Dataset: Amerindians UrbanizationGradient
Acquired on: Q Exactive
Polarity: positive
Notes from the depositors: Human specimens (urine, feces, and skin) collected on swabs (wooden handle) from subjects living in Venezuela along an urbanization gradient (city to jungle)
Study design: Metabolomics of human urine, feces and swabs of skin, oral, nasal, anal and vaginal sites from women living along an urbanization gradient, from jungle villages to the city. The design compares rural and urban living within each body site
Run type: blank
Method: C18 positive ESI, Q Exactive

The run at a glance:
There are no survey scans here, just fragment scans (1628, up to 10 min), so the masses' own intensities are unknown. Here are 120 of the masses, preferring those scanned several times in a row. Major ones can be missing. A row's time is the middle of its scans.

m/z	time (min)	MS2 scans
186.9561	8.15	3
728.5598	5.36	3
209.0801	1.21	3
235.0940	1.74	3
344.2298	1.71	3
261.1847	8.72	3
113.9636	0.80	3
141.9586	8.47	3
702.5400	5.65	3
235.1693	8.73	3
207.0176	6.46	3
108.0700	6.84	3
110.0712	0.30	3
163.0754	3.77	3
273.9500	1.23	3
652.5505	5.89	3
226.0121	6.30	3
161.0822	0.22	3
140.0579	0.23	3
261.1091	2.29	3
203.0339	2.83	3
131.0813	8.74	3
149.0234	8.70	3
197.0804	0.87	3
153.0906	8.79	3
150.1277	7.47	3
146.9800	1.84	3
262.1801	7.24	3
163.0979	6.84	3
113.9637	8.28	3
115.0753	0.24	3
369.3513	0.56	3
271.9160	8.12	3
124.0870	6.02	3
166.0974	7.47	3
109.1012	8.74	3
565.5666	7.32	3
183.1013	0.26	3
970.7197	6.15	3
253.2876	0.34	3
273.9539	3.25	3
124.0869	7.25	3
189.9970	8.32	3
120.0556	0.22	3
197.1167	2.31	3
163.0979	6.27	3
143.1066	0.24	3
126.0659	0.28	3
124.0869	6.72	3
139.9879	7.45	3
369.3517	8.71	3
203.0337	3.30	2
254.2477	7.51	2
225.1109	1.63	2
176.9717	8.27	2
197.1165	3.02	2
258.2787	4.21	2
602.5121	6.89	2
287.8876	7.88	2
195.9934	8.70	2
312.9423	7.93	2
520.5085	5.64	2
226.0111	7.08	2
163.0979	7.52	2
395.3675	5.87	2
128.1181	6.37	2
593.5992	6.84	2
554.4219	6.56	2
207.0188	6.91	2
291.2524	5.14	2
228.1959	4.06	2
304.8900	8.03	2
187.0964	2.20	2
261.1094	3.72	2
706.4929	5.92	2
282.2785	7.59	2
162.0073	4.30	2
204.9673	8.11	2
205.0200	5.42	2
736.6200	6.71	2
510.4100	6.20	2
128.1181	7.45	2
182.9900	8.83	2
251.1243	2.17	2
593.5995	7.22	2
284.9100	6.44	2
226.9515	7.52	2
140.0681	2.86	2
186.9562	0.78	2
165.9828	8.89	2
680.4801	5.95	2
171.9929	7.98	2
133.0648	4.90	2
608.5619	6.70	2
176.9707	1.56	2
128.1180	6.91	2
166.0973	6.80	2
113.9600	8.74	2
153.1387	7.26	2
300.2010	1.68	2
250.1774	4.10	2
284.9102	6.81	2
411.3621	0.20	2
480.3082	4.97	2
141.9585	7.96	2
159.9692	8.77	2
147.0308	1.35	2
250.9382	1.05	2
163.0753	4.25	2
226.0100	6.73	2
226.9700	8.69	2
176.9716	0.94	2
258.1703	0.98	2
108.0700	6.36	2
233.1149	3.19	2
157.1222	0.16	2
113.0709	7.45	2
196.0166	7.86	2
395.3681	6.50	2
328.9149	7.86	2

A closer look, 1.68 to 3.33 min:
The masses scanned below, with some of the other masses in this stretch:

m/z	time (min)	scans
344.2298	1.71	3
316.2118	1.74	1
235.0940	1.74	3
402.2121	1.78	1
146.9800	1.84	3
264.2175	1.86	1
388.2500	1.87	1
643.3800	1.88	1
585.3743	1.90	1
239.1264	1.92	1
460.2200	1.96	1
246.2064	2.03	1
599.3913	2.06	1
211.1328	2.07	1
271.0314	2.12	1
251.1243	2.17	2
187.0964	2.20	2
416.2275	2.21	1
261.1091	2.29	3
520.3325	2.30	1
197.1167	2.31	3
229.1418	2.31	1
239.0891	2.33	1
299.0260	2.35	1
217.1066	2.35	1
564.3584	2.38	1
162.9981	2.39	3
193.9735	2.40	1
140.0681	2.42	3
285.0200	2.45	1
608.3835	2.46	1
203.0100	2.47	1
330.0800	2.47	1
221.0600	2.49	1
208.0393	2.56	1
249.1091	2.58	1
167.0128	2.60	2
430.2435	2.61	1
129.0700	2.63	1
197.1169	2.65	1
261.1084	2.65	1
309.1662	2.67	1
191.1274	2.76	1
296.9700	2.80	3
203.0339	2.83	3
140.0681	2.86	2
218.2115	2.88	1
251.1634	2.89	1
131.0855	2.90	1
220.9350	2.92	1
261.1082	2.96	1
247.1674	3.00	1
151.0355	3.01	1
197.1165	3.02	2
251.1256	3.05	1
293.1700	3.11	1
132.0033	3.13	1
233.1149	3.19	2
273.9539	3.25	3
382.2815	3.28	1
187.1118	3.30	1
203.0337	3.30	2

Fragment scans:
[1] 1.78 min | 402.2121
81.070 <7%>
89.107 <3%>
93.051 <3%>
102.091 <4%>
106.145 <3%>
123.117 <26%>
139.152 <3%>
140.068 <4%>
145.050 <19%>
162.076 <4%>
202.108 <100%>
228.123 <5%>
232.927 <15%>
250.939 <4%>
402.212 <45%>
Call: Likely formula C19H31NO8 ([M+H]+, ion C19H32NO8+). Estimated probability 0.96. Likely class: Carboxylic acids and derivatives.
Possible structures for C19H31NO8 [M+H]+ (probability):
CC1(C)CC(OC(=O)CCC(=O)O)CC(C)(C)N1CCOC(=O)CCC(=O)O (in silico) (0.22)
not listed (0.78)
Peak assignments:
81.070 C6H9+
102.091 C5H12NO+
123.117 C9H15+
145.050 C6H9O4+
162.076 C6H12NO4+
202.108 C9H16NO4+
228.123 C11H18NO4+
402.212 C19H32NO8+ precursor

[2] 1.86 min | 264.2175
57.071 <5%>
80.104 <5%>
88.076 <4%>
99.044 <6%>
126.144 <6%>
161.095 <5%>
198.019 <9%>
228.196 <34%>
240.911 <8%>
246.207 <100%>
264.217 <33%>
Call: Likely formula C13H29NO4 ([M+H]+, ion C13H30NO4+). Estimated probability 0.75.
Peak assignments:
57.071 C4H9+
88.076 C4H10NO+
99.044 C5H7O2+
228.196 C13H26NO2+ loss of 2 H2O
246.207 C13H28NO3+ loss of H2O
264.217 C13H30NO4+ precursor

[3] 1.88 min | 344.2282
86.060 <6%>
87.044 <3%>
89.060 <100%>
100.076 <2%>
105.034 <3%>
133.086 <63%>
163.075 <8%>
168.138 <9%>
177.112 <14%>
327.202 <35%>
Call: Best structure, with high confidence: heptaethylene glycol, OCCOCCOCCOCCOCCOCCOCCO (C14H30O8, [M+NH4]+). Estimated probability 0.94. Likely class: Organooxygen compounds.
Possible structures for C14H30O8 [M+NH4]+ (probability):
heptaethylene glycol, OCCOCCOCCOCCOCCOCCOCCO (0.94)
not listed (0.06)
Peak assignments:
89.060 C4H9O2+ (*CCOCCO)
133.086 C6H13O3+ (*CCOCCOCCO)
163.075 C10H11O2+
168.138 C10H18NO+
177.112 C8H17O4+ (*CCOCCOCCOCCO)
327.202 C14H31O8+ loss of NH3

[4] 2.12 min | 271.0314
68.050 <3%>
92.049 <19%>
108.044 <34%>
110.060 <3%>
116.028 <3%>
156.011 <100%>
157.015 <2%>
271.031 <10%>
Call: [M+H]+ of sulfamethizole (C9H10N4O2S2); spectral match. Cc1nnc(NS(=O)(=O)c2ccc(N)cc2)s1.
Peak assignments:
92.049 C6H6N+ (*c1ccc(N)cc1)
108.044 C6H6NO+
110.060 C6H8NO+
116.028 C3H6N3S+
156.011 C6H6NO2S+ (*S(=O)(=O)c1ccc(N)cc1)
271.031 C9H11N4O2S2+ precursor

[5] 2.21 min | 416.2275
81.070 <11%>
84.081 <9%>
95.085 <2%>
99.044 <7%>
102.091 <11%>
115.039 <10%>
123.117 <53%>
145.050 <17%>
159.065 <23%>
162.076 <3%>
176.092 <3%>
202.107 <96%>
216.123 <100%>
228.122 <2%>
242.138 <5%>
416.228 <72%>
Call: Likely formula C20H33NO8 ([M+H]+, ion C20H34NO8+). Estimated probability 0.95.
Peak assignments:
81.070 C6H9+
84.081 C5H10N+
99.044 C5H7O2+
102.091 C5H12NO+
115.039 C5H7O3+
123.117 C9H15+
145.050 C6H9O4+
159.065 C7H11O4+
202.107 C9H16NO4+
216.123 C10H18NO4+
242.138 C12H20NO4+
416.228 C20H34NO8+ precursor

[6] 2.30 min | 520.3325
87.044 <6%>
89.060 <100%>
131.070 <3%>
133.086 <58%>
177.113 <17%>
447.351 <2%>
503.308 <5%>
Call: [M+NH4]+ of undecaethylene glycol (C22H46O12); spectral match. C(O)COCCOCCOCCOCCOCCOCCOCCOCCOCCOCCO A positional isomer or stereoisomer could give the same spectrum.
Peak assignments:
87.044 C4H7O2+
89.060 C4H9O2+ (*CCOCCO)
131.070 C6H11O3+
133.086 C6H13O3+ (*CCOCCOCCO)
177.113 C8H17O4+ (*CCOCCOCCOCCO)
503.308 C22H47O12+ loss of NH3

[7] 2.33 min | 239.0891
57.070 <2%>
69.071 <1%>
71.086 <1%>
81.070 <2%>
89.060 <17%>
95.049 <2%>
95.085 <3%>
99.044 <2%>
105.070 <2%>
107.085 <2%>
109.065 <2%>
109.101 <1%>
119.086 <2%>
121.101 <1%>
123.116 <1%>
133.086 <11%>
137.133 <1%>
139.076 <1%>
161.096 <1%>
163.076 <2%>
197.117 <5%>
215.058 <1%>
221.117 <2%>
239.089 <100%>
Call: The ion is C10H16NaO5+. This ion alone may not settle the call. Estimated probability 0.93.
Peak assignments:
57.070 C4H9+
69.071 C5H9+
71.086 C5H11+
81.070 C6H9+
89.060 C4H9O2+
95.049 C6H7O+
95.085 C7H11+
99.044 C5H7O2+
105.070 C8H9+
107.085 C8H11+
109.065 C7H9O+
109.101 C8H13+
119.086 C9H11+
121.101 C9H13+
133.086 C6H13O3+
139.076 C8H11O2+
163.076 C10H11O2+
239.089 C10H16NaO5+ precursor

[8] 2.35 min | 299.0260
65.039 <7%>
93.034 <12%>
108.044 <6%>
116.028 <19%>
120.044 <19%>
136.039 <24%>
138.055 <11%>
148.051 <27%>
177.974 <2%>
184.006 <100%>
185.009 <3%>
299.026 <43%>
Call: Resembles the [M+H]+ spectrum of sulfamethizole (Cc1nnc(NS(=O)(=O)c2ccc(N)cc2)s1, m/z 271.0318); the precursor differs by +CO. That gives C10H10N4O3S2 ([M+H]+). The scaffold is a hypothesis.
Peak assignments:
65.039 C5H5+
93.034 C6H5O+
108.044 C6H6NO+
116.028 C3H6N3S+
120.044 C7H6NO+
136.039 C7H6NO2+
138.055 C7H8NO2+
148.051 C7H6N3O+
177.974 C3H4N3O2S2+
184.006 C7H6NO3S+
299.026 C10H11N4O3S2+ precursor

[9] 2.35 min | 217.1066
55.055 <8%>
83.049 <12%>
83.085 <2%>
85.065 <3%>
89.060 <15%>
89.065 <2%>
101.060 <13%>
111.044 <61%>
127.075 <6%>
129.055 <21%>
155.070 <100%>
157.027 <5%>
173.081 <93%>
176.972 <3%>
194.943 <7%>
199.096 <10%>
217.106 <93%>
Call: Tentatively Lactone G (AA-DEG), O=C1CCCCC(=O)OCCOCCO1 (C10H16O5, [M+H]+). Estimated probability 0.62.
Possible structures for C10H16O5 [M+H]+ (probability):
Lactone G (AA-DEG), O=C1CCCCC(=O)OCCOCCO1 (0.62)
not listed (0.38)
Peak assignments:
55.055 C4H7+
83.049 C5H7O+
89.060 C4H9O2+
101.060 C5H9O2+
111.044 C6H7O2+
127.075 C7H11O2+ loss of C3H6O3
129.055 C6H9O3+ loss of C4H8O2
155.070 C8H11O3+ loss of C2H6O2
173.081 C8H13O4+ loss of C2H4O
199.096 C10H15O4+ loss of H2O
217.106 C10H17O5+ precursor

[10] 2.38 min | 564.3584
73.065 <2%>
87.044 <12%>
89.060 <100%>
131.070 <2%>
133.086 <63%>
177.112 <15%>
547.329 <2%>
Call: [M+NH4]+ of dodecaethylene glycol (C24H50O13); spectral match. OCCOCCOCCOCCOCCOCCOCCOCCOCCOCCOCCOCCO.
Peak assignments:
73.065 C4H9O+
87.044 C4H7O2+
89.060 C4H9O2+ (*CCOCCO)
131.070 C6H11O3+
133.086 C6H13O3+ (*CCOCCOCCO)
177.112 C8H17O4+ (*CCOCCOCCOCCO)

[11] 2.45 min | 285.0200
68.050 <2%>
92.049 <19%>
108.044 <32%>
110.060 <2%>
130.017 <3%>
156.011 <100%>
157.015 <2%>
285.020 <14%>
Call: C10H9ClN4O2S, seen as [M+H]+. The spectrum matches Sulfachloropyridazine, Nc1ccc(S(=O)(=O)Nc2ccc(Cl)nn2)cc1 (MSI level 2). The spectrum does not separate it from Sulfaclozine (Nc1ccc(S(=O)(=O)Nc2cncc(Cl)n2)cc1).
Peak assignments:
68.050 C4H6N+
92.049 C6H6N+
108.044 C6H6NO+
110.060 C6H8NO+
130.017 C4H5ClN3+
156.011 C6H6NO2S+
285.020 C10H10ClN4O2S+ precursor

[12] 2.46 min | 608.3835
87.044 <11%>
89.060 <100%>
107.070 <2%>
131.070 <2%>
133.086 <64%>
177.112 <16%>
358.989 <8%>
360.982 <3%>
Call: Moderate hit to HO-PEG13-OH, OCCOCCOCCOCCOCCOCCOCCOCCOCCOCCOCCOCCOCCO; C26H54O14 as [M+NH4]+. The formula is firmer than the structure.
Peak assignments:
87.044 C4H7O2+
89.060 C4H9O2+
133.086 C6H13O3+
177.112 C8H17O4+

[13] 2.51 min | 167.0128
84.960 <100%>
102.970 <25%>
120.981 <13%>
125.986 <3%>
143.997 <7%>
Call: Likely inorganic or metal-containing ion. Estimated probability 0.80.

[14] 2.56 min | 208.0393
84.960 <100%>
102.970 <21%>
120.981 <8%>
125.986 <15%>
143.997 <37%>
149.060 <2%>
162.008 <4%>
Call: Likely calcium adduct ion: CaC7H10N3O2+. Estimated probability 0.80.

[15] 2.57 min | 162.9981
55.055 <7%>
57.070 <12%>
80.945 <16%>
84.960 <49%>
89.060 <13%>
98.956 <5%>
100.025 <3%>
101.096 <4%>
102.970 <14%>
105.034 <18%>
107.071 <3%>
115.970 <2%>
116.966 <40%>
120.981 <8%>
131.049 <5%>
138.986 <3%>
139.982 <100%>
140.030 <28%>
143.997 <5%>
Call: Likely inorganic or metal-containing ion. Estimated probability 0.80.

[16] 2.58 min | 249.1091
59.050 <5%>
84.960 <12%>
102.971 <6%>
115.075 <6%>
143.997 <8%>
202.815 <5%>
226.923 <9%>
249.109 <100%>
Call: Tentative composition C12H18NaO4+. This ion alone may not settle the call.

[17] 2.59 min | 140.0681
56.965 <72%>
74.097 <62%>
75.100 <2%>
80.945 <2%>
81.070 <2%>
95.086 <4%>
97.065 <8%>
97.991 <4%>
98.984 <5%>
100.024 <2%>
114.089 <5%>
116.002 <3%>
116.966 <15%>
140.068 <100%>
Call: No formula scored well. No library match.

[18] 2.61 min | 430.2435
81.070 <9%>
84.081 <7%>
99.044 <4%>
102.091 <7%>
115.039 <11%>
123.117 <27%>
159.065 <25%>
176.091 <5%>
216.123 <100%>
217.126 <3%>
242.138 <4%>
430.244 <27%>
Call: Likely COC(=O)CCC(=O)OCCN1C(C)(C)CC(OC(=O)CCC(=O)OC)CC1(C)C (C21H35NO8, [M+H]+). Estimated probability 0.78. Likely class: Carboxylic acids and derivatives.
Possible structures for C21H35NO8 [M+H]+ (probability):
COC(=O)CCC(=O)OCCN1C(C)(C)CC(OC(=O)CCC(=O)OC)CC1(C)C (0.78)
not listed (0.22)
Peak assignments:
81.070 C6H9+
84.081 C5H10N+ tetrahydropyridinium (piperidine type)
102.091 C5H12NO+
115.039 C5H7O3+ (*C(=O)CCC(=O)OC)
123.117 C9H15+
159.065 C7H11O4+ (*CCOC(=O)CCC(=O)OC)
176.091 C7H14NO4+
216.123 C10H18NO4+
430.244 C21H36NO8+ precursor

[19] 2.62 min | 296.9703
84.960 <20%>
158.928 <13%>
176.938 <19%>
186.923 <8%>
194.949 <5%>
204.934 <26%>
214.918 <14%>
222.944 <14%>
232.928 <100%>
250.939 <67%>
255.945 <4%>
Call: Likely inorganic or metal-containing ion. Estimated probability 0.80.

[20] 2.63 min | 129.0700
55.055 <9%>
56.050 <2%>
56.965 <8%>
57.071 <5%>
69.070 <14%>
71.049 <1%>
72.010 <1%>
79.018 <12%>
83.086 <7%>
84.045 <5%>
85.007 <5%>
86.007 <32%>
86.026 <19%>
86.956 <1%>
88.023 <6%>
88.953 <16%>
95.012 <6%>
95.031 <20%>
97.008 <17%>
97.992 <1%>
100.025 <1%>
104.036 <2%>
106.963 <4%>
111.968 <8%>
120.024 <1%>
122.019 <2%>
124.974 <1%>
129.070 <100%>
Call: Tentative composition C10H9+.

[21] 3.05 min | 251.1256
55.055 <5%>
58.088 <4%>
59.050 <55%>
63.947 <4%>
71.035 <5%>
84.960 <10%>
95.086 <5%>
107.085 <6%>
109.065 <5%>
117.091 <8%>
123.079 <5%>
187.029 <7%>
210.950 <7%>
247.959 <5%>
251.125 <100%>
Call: The ion is C12H20NaO4+. This ion alone may not settle the call. Estimated probability 0.94.
Peak assignments:
55.055 C4H7+
59.050 C3H7O+
95.086 C7H11+
107.085 C8H11+
109.065 C7H9O+
117.091 C6H13O2+
251.125 C12H20NaO4+ precursor

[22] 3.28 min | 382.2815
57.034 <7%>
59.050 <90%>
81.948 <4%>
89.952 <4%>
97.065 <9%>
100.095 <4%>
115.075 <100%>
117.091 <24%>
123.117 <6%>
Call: Likely formula C18H36O7 ([M+NH4]+, ion C18H40NO7+). Estimated probability 0.98. Likely class: Organooxygen compounds.
Peak assignments:
57.034 C3H5O+
59.050 C3H7O+
97.065 C6H9O+
115.075 C6H11O2+
117.091 C6H13O2+
123.117 C9H15+

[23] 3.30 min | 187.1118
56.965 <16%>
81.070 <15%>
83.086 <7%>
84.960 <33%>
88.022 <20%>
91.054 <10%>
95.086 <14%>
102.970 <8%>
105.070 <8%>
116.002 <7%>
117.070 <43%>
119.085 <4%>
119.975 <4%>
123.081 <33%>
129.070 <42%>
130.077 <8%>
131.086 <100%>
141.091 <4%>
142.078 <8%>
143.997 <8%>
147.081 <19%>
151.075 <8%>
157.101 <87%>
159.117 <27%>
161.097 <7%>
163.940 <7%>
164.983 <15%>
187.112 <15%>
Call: Tentative composition C13H15O+. Estimated probability 0.77.
Peak assignments:
81.070 C6H9+
83.086 C6H11+
91.054 C7H7+ loss of C6H8O
95.086 C7H11+ loss of C6H4O
105.070 C8H9+ loss of C5H6O
117.070 C9H9+ loss of C4H6O
123.081 C8H11O+ loss of C5H4
129.070 C10H9+ loss of C3H6O
131.086 C10H11+ loss of C3H4O
147.081 C10H11O+ loss of C3H4
157.101 C12H13+ loss of CH2O
159.117 C12H15+ loss of CO
161.097 C11H13O+ loss of C2H2
187.112 C13H15O+ precursor

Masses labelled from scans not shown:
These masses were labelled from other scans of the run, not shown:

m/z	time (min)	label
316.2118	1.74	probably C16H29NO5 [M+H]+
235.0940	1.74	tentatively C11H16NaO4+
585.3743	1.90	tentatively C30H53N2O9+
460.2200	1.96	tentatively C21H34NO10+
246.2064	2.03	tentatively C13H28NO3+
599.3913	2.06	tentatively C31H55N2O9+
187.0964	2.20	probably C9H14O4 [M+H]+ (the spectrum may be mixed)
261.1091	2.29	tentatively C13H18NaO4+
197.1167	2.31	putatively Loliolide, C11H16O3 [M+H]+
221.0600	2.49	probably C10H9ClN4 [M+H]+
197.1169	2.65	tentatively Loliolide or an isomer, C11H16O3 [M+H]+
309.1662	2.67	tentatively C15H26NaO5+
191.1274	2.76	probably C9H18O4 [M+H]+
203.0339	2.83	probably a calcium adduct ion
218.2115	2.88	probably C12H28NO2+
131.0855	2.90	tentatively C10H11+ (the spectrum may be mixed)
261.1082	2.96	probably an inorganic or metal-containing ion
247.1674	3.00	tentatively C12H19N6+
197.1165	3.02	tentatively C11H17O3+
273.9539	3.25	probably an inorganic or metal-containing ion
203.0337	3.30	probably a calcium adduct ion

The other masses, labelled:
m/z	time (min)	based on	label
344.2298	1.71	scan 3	heptaethylene glycol, C14H30O8 [M+NH4]+, usually a lab contaminant
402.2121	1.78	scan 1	probably C19H31NO8 [M+H]+
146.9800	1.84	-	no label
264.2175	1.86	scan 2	probably C13H29NO4 [M+H]+
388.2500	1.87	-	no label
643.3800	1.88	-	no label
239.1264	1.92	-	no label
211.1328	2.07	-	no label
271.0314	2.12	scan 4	putatively sulfamethizole, C9H10N4O2S2 [M+H]+, often an added standard
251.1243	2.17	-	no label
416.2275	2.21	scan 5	probably C20H33NO8 [M+H]+
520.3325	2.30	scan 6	putatively undecaethylene glycol, C22H46O12 [M+NH4]+, usually a lab contaminant
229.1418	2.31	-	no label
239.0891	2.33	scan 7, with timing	probably [M+Na]+ of the molecule that gives 217.1066 (tentatively Lactone G (AA-DEG)), usually a lab contaminant
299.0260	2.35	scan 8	probably C10H10N4O3S2 [M+H]+
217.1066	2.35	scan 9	tentatively Lactone G (AA-DEG), C10H16O5 [M+H]+, usually a lab contaminant
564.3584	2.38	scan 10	putatively dodecaethylene glycol, C24H50O13 [M+NH4]+, usually a lab contaminant
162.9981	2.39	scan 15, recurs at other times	probably an inorganic or metal-containing ion (perhaps background, or a peak's tail)
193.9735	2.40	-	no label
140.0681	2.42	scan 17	no label
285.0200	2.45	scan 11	putatively Sulfachloropyridazine or an isomer, C10H9ClN4O2S [M+H]+, often an added standard
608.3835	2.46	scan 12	tentatively HO-PEG13-OH or an isomer, C26H54O14 [M+NH4]+, usually a lab contaminant
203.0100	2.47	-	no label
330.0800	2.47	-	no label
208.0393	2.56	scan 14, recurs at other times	probably a calcium adduct ion (perhaps background, or a peak's tail)
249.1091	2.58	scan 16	tentatively C12H18NaO4+
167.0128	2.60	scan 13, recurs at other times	probably an inorganic or metal-containing ion (perhaps background, or a peak's tail)
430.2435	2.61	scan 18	likely COC(=O)CCC(=O)OCCN1C(C)(C)CC(OC(=O)CCC(=O)OC)CC1(C)C, C21H35NO8 [M+H]+, usually a lab contaminant
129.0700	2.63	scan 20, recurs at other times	tentatively C10H9+ (perhaps background, or a peak's tail)
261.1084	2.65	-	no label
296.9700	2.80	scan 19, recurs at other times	probably an inorganic or metal-containing ion (perhaps background, or a peak's tail)
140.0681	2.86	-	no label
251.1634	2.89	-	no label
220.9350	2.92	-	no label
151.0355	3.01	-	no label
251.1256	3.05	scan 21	probably C12H20NaO4+
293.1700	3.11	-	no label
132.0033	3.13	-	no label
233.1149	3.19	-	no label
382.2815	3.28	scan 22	probably C18H36O7 [M+NH4]+
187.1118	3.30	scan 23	tentatively C13H15O+

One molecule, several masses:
- At 2.35 min, 2 masses probably come from one molecule, tentatively Lactone G (AA-DEG) (C10H16O5), usually a lab contaminant: 217.1066 [M+H]+ and 239.0891 [M+Na]+.